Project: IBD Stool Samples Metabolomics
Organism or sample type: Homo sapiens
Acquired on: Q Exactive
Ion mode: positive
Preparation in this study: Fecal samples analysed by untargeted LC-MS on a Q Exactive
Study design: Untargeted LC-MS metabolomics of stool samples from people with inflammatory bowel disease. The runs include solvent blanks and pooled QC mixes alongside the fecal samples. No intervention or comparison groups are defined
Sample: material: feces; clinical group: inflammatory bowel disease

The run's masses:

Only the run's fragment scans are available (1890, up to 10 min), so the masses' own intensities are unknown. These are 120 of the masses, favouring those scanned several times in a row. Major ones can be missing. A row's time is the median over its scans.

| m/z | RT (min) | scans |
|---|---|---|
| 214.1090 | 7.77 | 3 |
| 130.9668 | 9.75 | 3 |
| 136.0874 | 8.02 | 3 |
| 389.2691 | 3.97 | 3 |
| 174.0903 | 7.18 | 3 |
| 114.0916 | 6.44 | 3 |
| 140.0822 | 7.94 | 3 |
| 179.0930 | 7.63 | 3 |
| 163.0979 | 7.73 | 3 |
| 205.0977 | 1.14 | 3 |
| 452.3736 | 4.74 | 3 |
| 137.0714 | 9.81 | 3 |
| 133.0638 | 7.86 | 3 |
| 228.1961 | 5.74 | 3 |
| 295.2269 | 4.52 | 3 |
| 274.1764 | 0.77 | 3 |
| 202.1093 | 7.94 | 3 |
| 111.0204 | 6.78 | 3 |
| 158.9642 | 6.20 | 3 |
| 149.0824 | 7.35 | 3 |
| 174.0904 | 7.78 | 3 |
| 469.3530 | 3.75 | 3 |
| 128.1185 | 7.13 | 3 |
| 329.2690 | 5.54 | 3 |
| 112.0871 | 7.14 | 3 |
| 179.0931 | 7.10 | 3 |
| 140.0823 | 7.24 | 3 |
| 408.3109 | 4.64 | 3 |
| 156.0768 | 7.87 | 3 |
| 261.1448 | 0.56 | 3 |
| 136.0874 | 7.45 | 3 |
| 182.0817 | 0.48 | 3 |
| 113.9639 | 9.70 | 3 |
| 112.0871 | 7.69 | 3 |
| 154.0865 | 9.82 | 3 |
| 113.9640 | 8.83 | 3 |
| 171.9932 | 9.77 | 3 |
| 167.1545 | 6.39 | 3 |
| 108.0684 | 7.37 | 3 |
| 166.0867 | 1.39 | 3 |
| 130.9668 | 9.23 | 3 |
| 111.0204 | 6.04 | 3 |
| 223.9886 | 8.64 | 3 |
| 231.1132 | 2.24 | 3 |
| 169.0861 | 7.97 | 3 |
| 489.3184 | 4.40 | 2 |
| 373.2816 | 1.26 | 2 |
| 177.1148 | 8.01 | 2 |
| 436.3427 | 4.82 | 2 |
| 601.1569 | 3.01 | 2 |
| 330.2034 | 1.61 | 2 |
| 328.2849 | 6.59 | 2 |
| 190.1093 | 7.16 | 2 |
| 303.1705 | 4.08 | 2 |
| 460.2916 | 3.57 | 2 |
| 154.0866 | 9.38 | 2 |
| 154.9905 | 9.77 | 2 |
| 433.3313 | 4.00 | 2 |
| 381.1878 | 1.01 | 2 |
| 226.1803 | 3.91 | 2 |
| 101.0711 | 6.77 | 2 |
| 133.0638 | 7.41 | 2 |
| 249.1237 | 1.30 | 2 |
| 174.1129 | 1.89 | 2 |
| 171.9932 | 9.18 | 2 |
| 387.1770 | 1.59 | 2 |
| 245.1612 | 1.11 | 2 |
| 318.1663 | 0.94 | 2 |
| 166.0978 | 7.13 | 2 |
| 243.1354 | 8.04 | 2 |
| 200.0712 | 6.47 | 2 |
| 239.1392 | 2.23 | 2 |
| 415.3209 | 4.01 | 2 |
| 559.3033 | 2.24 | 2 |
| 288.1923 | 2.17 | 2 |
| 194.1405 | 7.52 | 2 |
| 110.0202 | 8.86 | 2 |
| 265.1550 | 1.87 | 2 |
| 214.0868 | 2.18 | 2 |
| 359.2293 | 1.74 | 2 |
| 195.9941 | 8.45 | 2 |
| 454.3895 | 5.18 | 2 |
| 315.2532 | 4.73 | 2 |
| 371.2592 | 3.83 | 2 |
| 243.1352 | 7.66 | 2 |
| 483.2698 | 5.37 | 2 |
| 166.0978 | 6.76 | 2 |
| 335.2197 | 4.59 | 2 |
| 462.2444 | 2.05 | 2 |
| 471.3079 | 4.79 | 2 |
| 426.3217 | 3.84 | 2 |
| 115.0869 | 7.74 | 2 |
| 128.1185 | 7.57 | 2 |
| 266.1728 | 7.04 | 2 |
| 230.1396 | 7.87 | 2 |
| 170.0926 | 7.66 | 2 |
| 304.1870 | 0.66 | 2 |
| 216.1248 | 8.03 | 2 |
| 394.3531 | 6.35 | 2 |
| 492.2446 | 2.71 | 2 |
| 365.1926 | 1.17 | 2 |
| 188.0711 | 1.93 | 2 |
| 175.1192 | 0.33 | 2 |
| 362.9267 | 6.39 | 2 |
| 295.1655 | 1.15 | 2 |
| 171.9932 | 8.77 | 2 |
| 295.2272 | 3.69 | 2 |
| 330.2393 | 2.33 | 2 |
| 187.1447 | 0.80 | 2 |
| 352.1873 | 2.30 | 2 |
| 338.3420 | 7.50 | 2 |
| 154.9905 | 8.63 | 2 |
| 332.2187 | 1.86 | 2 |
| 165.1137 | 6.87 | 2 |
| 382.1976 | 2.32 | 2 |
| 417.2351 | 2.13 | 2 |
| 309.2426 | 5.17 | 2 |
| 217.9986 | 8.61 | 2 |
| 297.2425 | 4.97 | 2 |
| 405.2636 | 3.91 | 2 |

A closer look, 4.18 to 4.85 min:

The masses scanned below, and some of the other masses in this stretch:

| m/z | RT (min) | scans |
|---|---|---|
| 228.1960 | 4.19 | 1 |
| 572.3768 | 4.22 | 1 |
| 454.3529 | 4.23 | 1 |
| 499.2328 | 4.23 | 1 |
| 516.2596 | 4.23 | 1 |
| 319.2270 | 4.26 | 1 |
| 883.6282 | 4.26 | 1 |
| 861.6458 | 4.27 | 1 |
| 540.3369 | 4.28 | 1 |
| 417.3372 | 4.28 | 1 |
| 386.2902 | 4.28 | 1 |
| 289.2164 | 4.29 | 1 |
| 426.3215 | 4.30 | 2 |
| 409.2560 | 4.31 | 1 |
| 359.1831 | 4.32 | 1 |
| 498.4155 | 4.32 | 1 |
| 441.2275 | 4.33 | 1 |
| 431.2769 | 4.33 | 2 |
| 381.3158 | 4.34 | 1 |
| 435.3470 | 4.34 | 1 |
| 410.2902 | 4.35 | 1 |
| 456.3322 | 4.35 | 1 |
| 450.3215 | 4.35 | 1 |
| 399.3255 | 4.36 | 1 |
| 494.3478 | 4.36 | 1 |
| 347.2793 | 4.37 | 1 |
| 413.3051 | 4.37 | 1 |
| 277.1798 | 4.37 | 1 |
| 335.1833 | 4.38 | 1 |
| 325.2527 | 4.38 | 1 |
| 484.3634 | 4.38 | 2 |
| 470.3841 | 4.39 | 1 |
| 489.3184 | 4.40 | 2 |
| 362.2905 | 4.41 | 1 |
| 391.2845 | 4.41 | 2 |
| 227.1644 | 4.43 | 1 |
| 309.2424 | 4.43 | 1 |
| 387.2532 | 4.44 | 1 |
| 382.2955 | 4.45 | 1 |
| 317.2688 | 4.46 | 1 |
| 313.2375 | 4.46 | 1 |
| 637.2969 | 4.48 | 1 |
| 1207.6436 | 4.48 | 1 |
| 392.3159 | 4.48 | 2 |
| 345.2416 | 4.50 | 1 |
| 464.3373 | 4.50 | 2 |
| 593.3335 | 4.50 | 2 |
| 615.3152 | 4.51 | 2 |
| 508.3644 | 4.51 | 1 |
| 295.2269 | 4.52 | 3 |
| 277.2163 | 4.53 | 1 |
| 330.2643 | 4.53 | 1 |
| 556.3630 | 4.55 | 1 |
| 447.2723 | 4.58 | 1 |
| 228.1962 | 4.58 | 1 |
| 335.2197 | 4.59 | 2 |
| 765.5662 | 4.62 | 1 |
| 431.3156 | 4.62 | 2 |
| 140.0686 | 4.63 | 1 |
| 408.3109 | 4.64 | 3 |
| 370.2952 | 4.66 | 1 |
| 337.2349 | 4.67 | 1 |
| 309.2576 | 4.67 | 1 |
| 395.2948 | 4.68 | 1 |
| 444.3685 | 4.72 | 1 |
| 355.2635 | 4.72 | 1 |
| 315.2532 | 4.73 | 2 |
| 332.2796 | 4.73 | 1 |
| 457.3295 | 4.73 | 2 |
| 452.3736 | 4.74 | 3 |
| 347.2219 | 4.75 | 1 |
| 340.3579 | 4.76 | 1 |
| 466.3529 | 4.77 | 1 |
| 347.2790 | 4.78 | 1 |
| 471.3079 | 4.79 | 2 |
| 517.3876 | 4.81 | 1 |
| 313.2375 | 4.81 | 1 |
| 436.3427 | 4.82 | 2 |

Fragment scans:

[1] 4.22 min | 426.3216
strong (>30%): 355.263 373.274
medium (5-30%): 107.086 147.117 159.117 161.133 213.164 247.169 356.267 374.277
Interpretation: Formula C24H40O5, ion [M+NH4]+. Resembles cholic acid (CC(CCC(=O)O)C1CCC2C3C(O)CC4CC(O)CCC4(C)C3CC(O)C12C) but not peak for peak; possibly an isomer. Compound class: Lipids and lipid-like molecules > Steroids and steroid derivatives.
Fragment ions:
107.086 = C8H11+
147.117 = C11H15+
159.117 = C12H15+
161.133 = C12H17+
213.164 = C16H21+
355.263 = C24H35O2+
373.274 = C24H37O3+ (loss of 2 H2O + NH3)

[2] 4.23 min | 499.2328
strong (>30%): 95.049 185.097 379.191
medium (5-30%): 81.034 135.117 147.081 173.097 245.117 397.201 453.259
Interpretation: Ion formula C28H35O8+; adduct and structure open. Estimated probability 0.99.
Fragment ions:
81.034 = C5H5O+
95.049 = C6H7O+
135.117 = C10H15+
147.081 = C10H11O+
173.097 = C12H13O+
185.097 = C13H13O+
245.117 = C15H17O3+
379.191 = C24H27O4+
397.201 = C24H29O5+

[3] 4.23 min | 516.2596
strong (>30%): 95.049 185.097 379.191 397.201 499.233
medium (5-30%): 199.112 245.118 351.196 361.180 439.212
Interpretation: C28H38NO8+; most likely C28H34O8 as [M+NH4]+. No structure assigned. Estimated probability 0.99.
Candidates for C28H34O8 [M+NH4]+, with the chance of each:
CCCC#Cc1occc1C1CC2(C)C(CCC3(C)C(C(=O)OC)CC(OC(C)=O)C(=O)C32)C(=O)O1, p=5%
CC(=O)OC1C2CC3C4=CC(=O)OC(c5ccoc5)C4(C)CCC3C(C)(C2=O)C(CC(=O)O)C1(C)C (in silico), p=5%
Epoxygedunin, CC(=O)OC1CC2C(C)(C)C(=O)C3OC3C2(C)C2CCC3(C)C(c4ccoc4)OC(=O)C4OC43C12C, p=4%
none of these, p=86%
Fragment ions:
95.049 = C6H7O+
185.097 = C13H13O+
199.112 = C14H15O+
245.118 = C15H17O3+
351.196 = C23H27O3+
379.191 = C24H27O4+
397.201 = C24H29O5+
439.212 = C26H31O6+ (loss of C2H7NO2)
499.233 = C28H35O8+ (loss of NH3)

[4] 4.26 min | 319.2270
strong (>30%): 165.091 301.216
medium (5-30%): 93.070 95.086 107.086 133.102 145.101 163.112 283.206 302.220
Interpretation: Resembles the [M+H-2H2O]+ spectrum of FA 18:2;O3 (m/z 293.2111); the precursor differs by +C2H2. That gives C20H31O3+. The scaffold is a hypothesis.
Fragment ions:
93.070 = C7H9+
95.086 = C7H11+
107.086 = C8H11+
133.102 = C10H13+
145.101 = C11H13+
163.112 = C11H15O+
283.206 = C20H27O+ (loss of 2 H2O)
301.216 = C20H29O2+ (loss of H2O)

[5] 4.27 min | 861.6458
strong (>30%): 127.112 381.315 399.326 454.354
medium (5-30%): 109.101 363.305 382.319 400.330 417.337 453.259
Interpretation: By mass alone: 127.112 C8H15O+, 109.101 C8H13+.

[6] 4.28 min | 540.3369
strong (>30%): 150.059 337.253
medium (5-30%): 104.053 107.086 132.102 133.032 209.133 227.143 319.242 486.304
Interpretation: C29H50NO6S+; most likely C29H49NO6S as [M+H]+. No structure assigned. Estimated probability 0.90. Class: Steroids and steroid derivatives.
Fragment ions:
104.053 = C4H10NS+
107.086 = C8H11+
132.102 = C6H14NO2+
133.032 = C5H9O2S+
150.059 = C5H12NO2S+
209.133 = C16H17+
227.143 = C16H19O+
486.304 = C29H44NO3S+ (loss of 3 H2O)

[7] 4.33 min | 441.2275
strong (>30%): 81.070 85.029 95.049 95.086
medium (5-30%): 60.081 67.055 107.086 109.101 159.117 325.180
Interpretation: Best ion formula, uncertain: C26H33O6+. Estimated probability 0.55.
Fragment ions:
67.055 = C5H7+
81.070 = C6H9+
85.029 = C4H5O2+
95.049 = C6H7O+
95.086 = C7H11+
107.086 = C8H11+
109.101 = C8H13+
159.117 = C12H15+
325.180 = C21H25O3+

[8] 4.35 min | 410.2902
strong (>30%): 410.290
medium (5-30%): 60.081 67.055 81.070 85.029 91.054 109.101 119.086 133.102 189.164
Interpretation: Level 3: CAR 16:3;O | C23H39NO5 | [M+H]+.
Fragment ions:
60.081 = C3H10N+
67.055 = C5H7+
81.070 = C6H9+
85.029 = C4H5O2+
91.054 = C7H7+
109.101 = C8H13+
119.086 = C9H11+
133.102 = C10H13+
189.164 = C14H21+
410.290 = C23H40NO5+ precursor

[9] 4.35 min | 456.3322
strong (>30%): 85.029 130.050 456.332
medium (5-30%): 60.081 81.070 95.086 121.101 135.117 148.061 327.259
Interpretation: Fragments are those of a acylcarnitine. Mass fits CAR 18:2;O2, C25H45NO6, as [M+H]+.
Fragment ions:
60.081 = C3H10N+
81.070 = C6H9+
85.029 = C4H5O2+
95.086 = C7H11+
121.101 = C9H13+
130.050 = C5H8NO3+
135.117 = C10H15+
148.061 = C5H10NO4+
456.332 = C25H46NO6+ precursor

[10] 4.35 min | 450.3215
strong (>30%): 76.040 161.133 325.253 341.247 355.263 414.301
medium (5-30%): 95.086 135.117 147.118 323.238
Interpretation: Formula C26H43NO5, ion [M+H]+. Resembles Glycoursodeoxycholic acid (CC(CCC(=O)NCC(=O)O)C1CCC2C3C(O)CC4CC(O)CCC4(C)C3CCC12C) but not peak for peak; possibly an isomer. The spectrum does not separate it from glycodeoxycholic acid (CC(CCC(=O)NCC(=O)O)C1CCC2C3CCC4CC(O)CCC4(C)C3CC(O)C12C).
Fragment ions:
76.040 = C2H6NO2+
95.086 = C7H11+
135.117 = C10H15+
147.118 = C11H15+
161.133 = C12H17+
414.301 = C26H40NO3+ (loss of 2 H2O)

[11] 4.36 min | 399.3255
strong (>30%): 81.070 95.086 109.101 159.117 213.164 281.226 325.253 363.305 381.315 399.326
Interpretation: Ion formula C27H43O2+; adduct and structure open. Estimated probability 0.97. Class: Steroids and steroid derivatives.
Fragment ions:
81.070 = C6H9+
95.086 = C7H11+
109.101 = C8H13+
159.117 = C12H15+
213.164 = C16H21+
281.226 = C21H29+
325.253 = C23H33O+ (loss of C4H10O)
363.305 = C27H39+ (loss of 2 H2O)
381.315 = C27H41O+ (loss of H2O)
399.326 = C27H43O2+ precursor

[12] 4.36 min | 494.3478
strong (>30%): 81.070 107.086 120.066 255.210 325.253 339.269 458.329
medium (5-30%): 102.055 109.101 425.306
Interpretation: C28H48NO6+; most likely C28H47NO6 as [M+H]+. No structure assigned. Estimated probability 0.92. Class: Steroids and steroid derivatives.
Fragment ions:
81.070 = C6H9+
102.055 = C4H8NO2+
107.086 = C8H11+
109.101 = C8H13+
120.066 = C4H10NO3+
255.210 = C19H27+
458.329 = C28H44NO4+ (loss of 2 H2O)

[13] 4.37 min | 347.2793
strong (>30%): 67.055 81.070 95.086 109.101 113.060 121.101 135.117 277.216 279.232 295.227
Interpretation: C19H39O5+; most likely C19H38O5 as [M+H]+. No structure assigned. Estimated probability 0.95. Class: Fatty Acyls.
Candidates for C19H38O5 [M+H]+, with the chance of each:
methyl 9,10,18-trihydroxyoctadecanoate, COC(=O)CCCCCCCC(O)C(O)CCCCCCCCO, p=4%
9,18-dihydroxy-10-methoxyoctadecanoic acid, COC(CCCCCCCCO)C(O)CCCCCCCC(=O)O, p=4%
10,18-dihydroxy-9-methoxyoctadecanoic acid, COC(CCCCCCCC(=O)O)C(O)CCCCCCCCO, p=4%
none of these, p=88%
Fragment ions:
67.055 = C5H7+
81.070 = C6H9+
95.086 = C7H11+
109.101 = C8H13+
113.060 = C6H9O2+
121.101 = C9H13+
135.117 = C10H15+
277.216 = C18H29O2+
279.232 = C18H31O2+
295.227 = C18H31O3+

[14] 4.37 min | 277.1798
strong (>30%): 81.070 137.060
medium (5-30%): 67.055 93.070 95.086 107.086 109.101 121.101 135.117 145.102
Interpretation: Ion formula C17H25O3+; adduct and structure open. Possibly formed in the source. Estimated probability 1.00.
Fragment ions:
67.055 = C5H7+
81.070 = C6H9+
93.070 = C7H9+
95.086 = C7H11+
107.086 = C8H11+
109.101 = C8H13+
121.101 = C9H13+
135.117 = C10H15+
137.060 = C8H9O2+
145.102 = C11H13+

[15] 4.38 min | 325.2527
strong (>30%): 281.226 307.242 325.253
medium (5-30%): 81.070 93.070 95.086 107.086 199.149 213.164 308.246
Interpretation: Ion formula C23H33O+; adduct and structure open. Estimated probability 0.95.
Fragment ions:
81.070 = C6H9+
93.070 = C7H9+
95.086 = C7H11+
107.086 = C8H11+
199.149 = C15H19+
213.164 = C16H21+
281.226 = C21H29+ (loss of C2H4O)
307.242 = C23H31+ (loss of H2O)
325.253 = C23H33O+ precursor

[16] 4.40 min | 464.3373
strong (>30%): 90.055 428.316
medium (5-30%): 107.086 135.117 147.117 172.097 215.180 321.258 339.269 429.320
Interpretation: C27H45NO5, seen as [M+H]+. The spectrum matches Ala-DCA, CC(NC(=O)CCC(C)C1CCC2C3CCC4CC(O)CCC4(C)C3CC(O)C12C)C(=O)O (MSI level 2). The spectrum does not separate it from Alanine conjugated chenodeoxycholic acid (CC(NC(=O)CCC(C)C1CCC2C3C(O)CC4CC(O)CCC4(C)C3CCC12C)C(=O)O).
Fragment ions:
90.055 = C3H8NO2+
107.086 = C8H11+
135.117 = C10H15+
147.117 = C11H15+
172.097 = C8H14NO3+
215.180 = C16H23+
321.258 = C24H33+
339.269 = C24H35O+
428.316 = C27H42NO3+ (loss of 2 H2O)

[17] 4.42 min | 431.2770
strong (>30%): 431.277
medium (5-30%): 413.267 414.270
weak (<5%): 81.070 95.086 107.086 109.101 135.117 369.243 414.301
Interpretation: This mass peaks at the same time as that of scan 1, and the two masses fit one molecule, C24H40O5, as [M+NH4]+ there and [M+Na]+ here. The ion is then C24H40NaO5+.
Candidates for C24H40O5 [M+Na]+, with the chance of each:
CC(CCC(=O)O)C1CCC2C3C(CCC12C)C1(C)CCC(O)CC1CC3(O)O, p=9%
3alpha,11beta,12beta-Trihydroxy-5beta-cholan-24-oic Acid, CC(CCC(=O)O)C1CCC2C3CCC4CC(O)CCC4(C)C3C(O)C(O)C12C, p=8%
CC(CCC(=O)O)C1CCC2C3CCC4CCC(O)C(O)(O)C4(C)C3CCC12C, p=6%
cholic acid, CC(CCC(=O)O)C1CCC2C3C(O)CC4CC(O)CCC4(C)C3CC(O)C12C, p=5%
3beta,5alpha,6beta-Trihydroxycholan-24-oic Acid, CC(CCC(=O)O)C1CCC2C3CC(O)C4(O)CC(O)CCC4(C)C3CCC12C, p=5%
none of these, p=67%
Fragment ions:
81.070 = C6H9+
95.086 = C7H11+
107.086 = C8H11+
109.101 = C8H13+
135.117 = C10H15+
413.267 = C24H38NaO4+ (loss of H2O)
431.277 = C24H40NaO5+ precursor

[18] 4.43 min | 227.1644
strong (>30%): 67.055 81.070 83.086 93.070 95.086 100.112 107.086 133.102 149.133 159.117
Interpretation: Ion formula C13H23O3+; adduct and structure open. Estimated probability 1.00. Class: Fatty Acyls.
Fragment ions:
67.055 = C5H7+
81.070 = C6H9+
83.086 = C6H11+
93.070 = C7H9+
95.086 = C7H11+
107.086 = C8H11+
133.102 = C10H13+
149.133 = C11H17+ (loss of C2H6O3)
159.117 = C12H15+

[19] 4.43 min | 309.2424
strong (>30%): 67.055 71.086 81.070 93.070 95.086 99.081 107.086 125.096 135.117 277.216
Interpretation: Ion formula C19H33O3+; adduct and structure open. Estimated probability 1.00. Class: Fatty Acyls.
Fragment ions:
67.055 = C5H7+
71.086 = C5H11+
81.070 = C6H9+
93.070 = C7H9+
95.086 = C7H11+
99.081 = C6H11O+
107.086 = C8H11+
125.096 = C8H13O+
135.117 = C10H15+
277.216 = C18H29O2+ (loss of CH4O)

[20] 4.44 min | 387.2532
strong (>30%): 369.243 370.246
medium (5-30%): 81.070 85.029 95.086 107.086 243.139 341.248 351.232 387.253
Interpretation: Ion formula C24H35O4+; adduct and structure open. Estimated probability 0.99.
Fragment ions:
81.070 = C6H9+
85.029 = C4H5O2+
95.086 = C7H11+
107.086 = C8H11+
243.139 = C16H19O2+
341.248 = C23H33O2+ (loss of CH2O2)
351.232 = C24H31O2+ (loss of 2 H2O)
369.243 = C24H33O3+ (loss of H2O)
387.253 = C24H35O4+ precursor

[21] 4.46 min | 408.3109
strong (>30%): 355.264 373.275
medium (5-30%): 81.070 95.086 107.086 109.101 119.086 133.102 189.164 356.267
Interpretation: Ion formula C24H42NO4+; adduct and structure open. Estimated probability 1.00.
Fragment ions:
81.070 = C6H9+
95.086 = C7H11+
107.086 = C8H11+
109.101 = C8H13+
119.086 = C9H11+
133.102 = C10H13+
189.164 = C14H21+
355.264 = C24H35O2+ (loss of 2 H2O + NH3)
373.275 = C24H37O3+ (loss of H2O + NH3)

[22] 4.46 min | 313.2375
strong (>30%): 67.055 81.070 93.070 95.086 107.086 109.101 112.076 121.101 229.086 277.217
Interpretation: Ion formula C18H33O4+; adduct and structure open. Estimated probability 1.00.
Fragment ions:
67.055 = C5H7+
81.070 = C6H9+
93.070 = C7H9+
95.086 = C7H11+
107.086 = C8H11+
109.101 = C8H13+
121.101 = C9H13+
277.217 = C18H29O2+ (loss of 2 H2O)

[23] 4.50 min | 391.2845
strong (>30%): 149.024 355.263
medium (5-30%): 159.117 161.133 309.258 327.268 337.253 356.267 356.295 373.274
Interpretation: Ion formula C24H39O4+; adduct and structure open. Estimated probability 1.00. Class: Steroids and steroid derivatives.
Fragment ions:
149.024 = C8H5O3+
159.117 = C12H15+
161.133 = C12H17+
309.258 = C23H33+
327.268 = C23H35O+ (loss of CH2O2 + H2O)
337.253 = C24H33O+ (loss of 3 H2O)
355.263 = C24H35O2+ (loss of 2 H2O)
373.274 = C24H37O3+ (loss of H2O)

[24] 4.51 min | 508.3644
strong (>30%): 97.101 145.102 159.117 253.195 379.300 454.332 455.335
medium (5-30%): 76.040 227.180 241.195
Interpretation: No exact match. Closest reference: a known compound, CC(CCCNCC(=O)O)C1CCC2C3C(O)CC4CC(O)CCC4(C)C3CC(O)C12C ([M+H]+ 452.3370), shifted by +56.0262 (+C3H4O). Ion C29H50NO6+, neutral C29H49NO6. Treat the relationship as a lead only.
Fragment ions:
145.102 = C11H13+
159.117 = C12H15+
227.180 = C17H23+
241.195 = C18H25+
253.195 = C19H25+
379.300 = C27H39O+
454.332 = C29H44NO3+ (loss of 3 H2O)

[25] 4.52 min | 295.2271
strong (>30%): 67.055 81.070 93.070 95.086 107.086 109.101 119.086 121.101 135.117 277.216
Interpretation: Ion formula C18H31O3+; adduct and structure open. Estimated probability 1.00.
Fragment ions:
67.055 = C5H7+
81.070 = C6H9+
93.070 = C7H9+
95.086 = C7H11+
107.086 = C8H11+
109.101 = C8H13+
119.086 = C9H11+
121.101 = C9H13+
135.117 = C10H15+
277.216 = C18H29O2+ (loss of H2O)

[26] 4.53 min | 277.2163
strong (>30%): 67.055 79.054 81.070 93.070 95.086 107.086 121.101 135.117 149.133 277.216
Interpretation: Ion formula C18H29O2+; adduct and structure open. Estimated probability 1.00.
Fragment ions:
67.055 = C5H7+
79.054 = C6H7+
81.070 = C6H9+
93.070 = C7H9+
95.086 = C7H11+
107.086 = C8H11+
121.101 = C9H13+
135.117 = C10H15+
149.133 = C11H17+
277.216 = C18H29O2+ precursor

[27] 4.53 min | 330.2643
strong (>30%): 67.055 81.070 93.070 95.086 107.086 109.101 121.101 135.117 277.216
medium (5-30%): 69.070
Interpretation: C18H36NO4+; most likely C18H32O4 as [M+NH4]+. No structure assigned. Estimated probability 0.96.
Fragment ions:
67.055 = C5H7+
69.070 = C5H9+
81.070 = C6H9+
93.070 = C7H9+
95.086 = C7H11+
107.086 = C8H11+
109.101 = C8H13+
121.101 = C9H13+
135.117 = C10H15+
277.216 = C18H29O2+ (loss of 2 H2O + NH3)

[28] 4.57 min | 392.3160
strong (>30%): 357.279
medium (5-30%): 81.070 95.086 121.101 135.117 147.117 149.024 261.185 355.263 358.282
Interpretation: Ion formula C24H42NO3+; adduct and structure open. Estimated probability 0.99. Class: Steroids and steroid derivatives.
Fragment ions:
81.070 = C6H9+
95.086 = C7H11+
121.101 = C9H13+
135.117 = C10H15+
147.117 = C11H15+
149.024 = C8H5O3+
261.185 = C17H25O2+
357.279 = C24H37O2+ (loss of H2O + NH3)

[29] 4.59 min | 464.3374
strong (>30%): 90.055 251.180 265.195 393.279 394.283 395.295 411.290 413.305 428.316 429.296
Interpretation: Ion formula C27H46NO5+; adduct and structure open. Estimated probability 0.99. Class: Steroids and steroid derivatives.
Fragment ions:
251.180 = C19H23+
393.279 = C27H37O2+
411.290 = C27H39O3+ (loss of 2 H2O + NH3)
428.316 = C27H42NO3+ (loss of 2 H2O)

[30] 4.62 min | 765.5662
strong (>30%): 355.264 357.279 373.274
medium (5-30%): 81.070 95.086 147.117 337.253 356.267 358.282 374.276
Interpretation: Best ion formula, uncertain: C48H77O7+. This spectrum alone may not be enough to confirm it. Estimated probability 0.52.
Candidates, with the chance of each:
CC(CCC(=O)OC1CCC2(C)C(C1)CC(O)C1C2CCC2(C)C(C(C)CCC(=O)O)CCC12)C1CCC2C3C(=O)CC4CC(O)CCC4(C)C3CCC12C as [M+H]+, p=12%
CC(CCC(=O)O)C1CCC2C3C(O)CC4CC(OC(=O)CCC(C)C5CCC6C7C(O)CC8CC(O)CCC8(C)C7CC(O)C56C)CCC4(C)C3CCC12C as [M+H-H2O]+, p=4%
none of these, p=84%
Fragment ions:
81.070 = C6H9+
95.086 = C7H11+
147.117 = C11H15+
337.253 = C24H33O+
355.264 = C24H35O2+
357.279 = C24H37O2+
373.274 = C24H37O3+

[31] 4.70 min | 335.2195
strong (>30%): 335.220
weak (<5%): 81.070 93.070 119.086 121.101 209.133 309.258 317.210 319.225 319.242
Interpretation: Appears at about the same time as scan 27, and together they fit one molecule, C18H32O4, as [M+NH4]+ there and [M+Na]+ here. From this scan alone: Precursor loses H2O to 317.210. By mass alone: 121.101 C9H13+, 119.086 C9H11+, 93.070 C7H9+, 81.070 C6H9+.

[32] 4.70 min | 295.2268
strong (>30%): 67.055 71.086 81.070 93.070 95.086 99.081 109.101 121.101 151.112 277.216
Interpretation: Comes out with scan 27, and together they fit one molecule, C18H32O4, as [M+NH4]+ there and [M+H-H2O]+ here. That would make the ion C18H31O3+.
Fragment ions:
67.055 = C5H7+
71.086 = C5H11+
81.070 = C6H9+
93.070 = C7H9+
95.086 = C7H11+
99.081 = C6H11O+
109.101 = C8H13+
121.101 = C9H13+
151.112 = C10H15O+
277.216 = C18H29O2+ (loss of H2O)

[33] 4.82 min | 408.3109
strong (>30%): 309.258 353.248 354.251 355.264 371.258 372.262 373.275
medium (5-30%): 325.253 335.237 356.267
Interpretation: Tentatively 12-Ketolithocholic acid, CC(CCC(=O)O)C1CCC2C3CCC4CC(O)CCC4(C)C3CC(=O)C12C (C24H38O4, [M+NH4]+). Estimated probability 0.53. Class: Steroids and steroid derivatives.
Candidates for C24H38O4 [M+NH4]+, with the chance of each:
12-Ketolithocholic acid, CC(CCC(=O)O)C1CCC2C3CCC4CC(O)CCC4(C)C3CC(=O)C12C, p=53%
7beta-Hydroxy-12-oxo-5beta-cholan-24-oic Acid, CC(CCC(=O)O)C1CCC2C3C(O)CC4CCCCC4(C)C3CC(=O)C12C, p=7%
3a,7k-chenodeoxy-cholic-acid, CC(CCC(=O)O)C1CCC2C3C(=O)CC4CC(O)CCC4(C)C3CCC12C, p=6%
none of these, p=34%
Fragment ions:
309.258 = C23H33+
325.253 = C23H33O+
355.264 = C24H35O2+ (loss of 2 H2O + NH3)
373.275 = C24H37O3+ (loss of H2O + NH3)

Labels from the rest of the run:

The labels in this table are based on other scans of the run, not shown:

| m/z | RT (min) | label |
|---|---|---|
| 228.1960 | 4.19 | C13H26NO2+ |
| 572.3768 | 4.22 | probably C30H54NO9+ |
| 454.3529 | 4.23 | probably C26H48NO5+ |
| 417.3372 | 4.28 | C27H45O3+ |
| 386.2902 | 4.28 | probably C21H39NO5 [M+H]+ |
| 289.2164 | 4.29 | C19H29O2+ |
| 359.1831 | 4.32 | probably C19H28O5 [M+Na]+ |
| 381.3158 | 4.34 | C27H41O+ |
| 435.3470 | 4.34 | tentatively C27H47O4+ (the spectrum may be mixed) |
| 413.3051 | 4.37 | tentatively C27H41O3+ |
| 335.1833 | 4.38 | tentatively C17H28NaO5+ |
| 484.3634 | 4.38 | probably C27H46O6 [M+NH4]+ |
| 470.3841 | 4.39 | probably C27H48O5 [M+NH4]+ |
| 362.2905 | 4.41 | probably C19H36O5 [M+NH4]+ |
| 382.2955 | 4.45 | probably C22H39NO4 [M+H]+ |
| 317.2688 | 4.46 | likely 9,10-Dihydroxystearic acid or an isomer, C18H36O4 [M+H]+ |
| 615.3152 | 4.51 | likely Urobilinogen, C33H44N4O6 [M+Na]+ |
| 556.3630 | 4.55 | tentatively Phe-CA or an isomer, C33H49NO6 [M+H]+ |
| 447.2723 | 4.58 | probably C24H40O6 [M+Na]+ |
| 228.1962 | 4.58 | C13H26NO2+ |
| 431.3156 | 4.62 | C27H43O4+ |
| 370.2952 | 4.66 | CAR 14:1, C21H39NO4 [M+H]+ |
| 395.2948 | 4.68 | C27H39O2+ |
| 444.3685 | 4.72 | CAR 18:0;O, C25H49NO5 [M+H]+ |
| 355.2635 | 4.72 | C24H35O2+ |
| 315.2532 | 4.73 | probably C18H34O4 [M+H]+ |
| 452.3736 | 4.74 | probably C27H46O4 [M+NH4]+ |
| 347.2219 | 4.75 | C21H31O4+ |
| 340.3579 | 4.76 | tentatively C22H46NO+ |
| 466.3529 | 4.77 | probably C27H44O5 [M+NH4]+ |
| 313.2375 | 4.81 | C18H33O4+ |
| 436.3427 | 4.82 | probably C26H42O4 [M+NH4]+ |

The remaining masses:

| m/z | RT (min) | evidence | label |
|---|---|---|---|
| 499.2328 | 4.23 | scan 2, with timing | probably [M+H]+ of the molecule that gives 516.2596 (C28H34O8) |
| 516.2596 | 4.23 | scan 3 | probably C28H34O8 [M+NH4]+ |
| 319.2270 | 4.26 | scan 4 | C20H31O3+ |
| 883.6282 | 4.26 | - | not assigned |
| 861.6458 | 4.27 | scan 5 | not assigned |
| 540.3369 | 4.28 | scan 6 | probably C29H49NO6S [M+H]+ |
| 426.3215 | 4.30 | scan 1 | tentatively cholic acid or an isomer, C24H40O5 [M+NH4]+ |
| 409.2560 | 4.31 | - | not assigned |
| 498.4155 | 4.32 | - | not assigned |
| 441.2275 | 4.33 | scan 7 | tentatively C26H33O6+ |
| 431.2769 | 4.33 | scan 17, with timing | probably [M+Na]+ of the molecule that gives 426.3215 (tentatively cholic acid or an isomer) |
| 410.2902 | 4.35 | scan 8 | CAR 16:3;O, C23H39NO5 [M+H]+ |
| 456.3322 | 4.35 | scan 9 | CAR 18:2;O2, C25H45NO6 [M+H]+ |
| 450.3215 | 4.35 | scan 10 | tentatively Glycoursodeoxycholic acid or an isomer, C26H43NO5 [M+H]+ |
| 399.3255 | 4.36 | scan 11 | C27H43O2+ |
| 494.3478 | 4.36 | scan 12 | probably C28H47NO6 [M+H]+ |
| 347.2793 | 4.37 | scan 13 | probably C19H38O5 [M+H]+ |
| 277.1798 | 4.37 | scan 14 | C17H25O3+ |
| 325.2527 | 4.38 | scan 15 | C23H33O+ |
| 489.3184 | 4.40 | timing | probably [M+Na]+ of the molecule that gives 484.3634 (C27H46O6) |
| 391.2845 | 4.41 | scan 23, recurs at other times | C24H39O4+ (perhaps background, or a peak's tail) |
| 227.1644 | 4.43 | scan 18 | C13H23O3+ |
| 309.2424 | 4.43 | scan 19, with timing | probably [M+H-2H2O]+ of the molecule that gives 362.2905 (C19H36O5) |
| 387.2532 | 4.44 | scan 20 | C24H35O4+ |
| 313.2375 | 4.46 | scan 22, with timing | probably [M+H]+ of the molecule that gives 330.2643 (C18H32O4) |
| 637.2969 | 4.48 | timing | probably [M+2Na-H]+ of the molecule that gives 615.3152 (likely Urobilinogen) |
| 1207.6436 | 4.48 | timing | probably [2M+Na]+ of the molecule that gives 615.3152 (likely Urobilinogen) |
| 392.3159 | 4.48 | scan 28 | C24H42NO3+ |
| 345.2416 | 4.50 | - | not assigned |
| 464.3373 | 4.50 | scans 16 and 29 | putatively Ala-DCA or an isomer, C27H45NO5 [M+H]+ |
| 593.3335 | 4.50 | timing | probably [M+H]+ of the molecule that gives 615.3152 (likely Urobilinogen) |
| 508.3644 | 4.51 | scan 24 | probably C29H49NO6 [M+H]+ |
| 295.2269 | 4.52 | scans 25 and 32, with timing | probably [M+H-H2O]+ of the molecule that gives 330.2643 (C18H32O4) |
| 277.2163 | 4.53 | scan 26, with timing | probably [M+H-2H2O]+ of the molecule that gives 330.2643 (C18H32O4) |
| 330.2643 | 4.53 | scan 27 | probably C18H32O4 [M+NH4]+ |
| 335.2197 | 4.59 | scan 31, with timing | probably [M+Na]+ of the molecule that gives 330.2643 (C18H32O4) |
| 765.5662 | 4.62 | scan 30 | tentatively C48H77O7+ |
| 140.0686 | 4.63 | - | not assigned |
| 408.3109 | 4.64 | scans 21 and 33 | tentatively 12-Ketolithocholic acid, C24H38O4 [M+NH4]+ |
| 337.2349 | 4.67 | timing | probably [M+Na]+ of the molecule that gives 315.2532 (C18H34O4) |
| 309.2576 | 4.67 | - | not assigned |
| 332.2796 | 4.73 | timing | probably [M+NH4]+ of the molecule that gives 315.2532 (C18H34O4) |
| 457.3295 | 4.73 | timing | probably [M+Na]+ of the molecule that gives 452.3736 (C27H46O4) |
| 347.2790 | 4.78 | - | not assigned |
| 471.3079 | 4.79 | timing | probably [M+Na]+ of the molecule that gives 466.3529 (C27H44O5) |
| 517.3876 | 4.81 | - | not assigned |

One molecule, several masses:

- At 4.23 min, 2 masses probably come from one molecule, C28H34O8: 516.2596 [M+NH4]+ and 499.2328 [M+H]+.
- At 4.30 min, 2 masses probably come from one molecule, tentatively cholic acid or an isomer (C24H40O5): 426.3215 [M+NH4]+ and 431.2769 [M+Na]+.
- At 4.38 min, 2 masses probably come from one molecule, C27H46O6: 484.3634 [M+NH4]+ and 489.3184 [M+Na]+.
- At 4.41 min, 2 masses probably come from one molecule, C19H36O5: 362.2905 [M+NH4]+ and 309.2424 [M+H-2H2O]+.
- At 4.51 min, 4 masses probably come from one molecule, likely Urobilinogen (C33H44N4O6): 615.3152 [M+Na]+, 593.3335 [M+H]+, 637.2969 [M+2Na-H]+ and 1207.6436 [2M+Na]+.
- At 4.53 min, 5 masses probably come from one molecule, C18H32O4: 330.2643 [M+NH4]+, 313.2375 [M+H]+, 335.2197 [M+Na]+, 295.2269 [M+H-H2O]+ and 277.2163 [M+H-2H2O]+.
- At 4.73 min, 3 masses probably come from one molecule, C18H34O4: 315.2532 [M+H]+, 337.2349 [M+Na]+ and 332.2796 [M+NH4]+.
- At 4.74 min, 2 masses probably come from one molecule, C27H46O4: 452.3736 [M+NH4]+ and 457.3295 [M+Na]+.
- At 4.77 min, 2 masses probably come from one molecule, C27H44O5: 466.3529 [M+NH4]+ and 471.3079 [M+Na]+.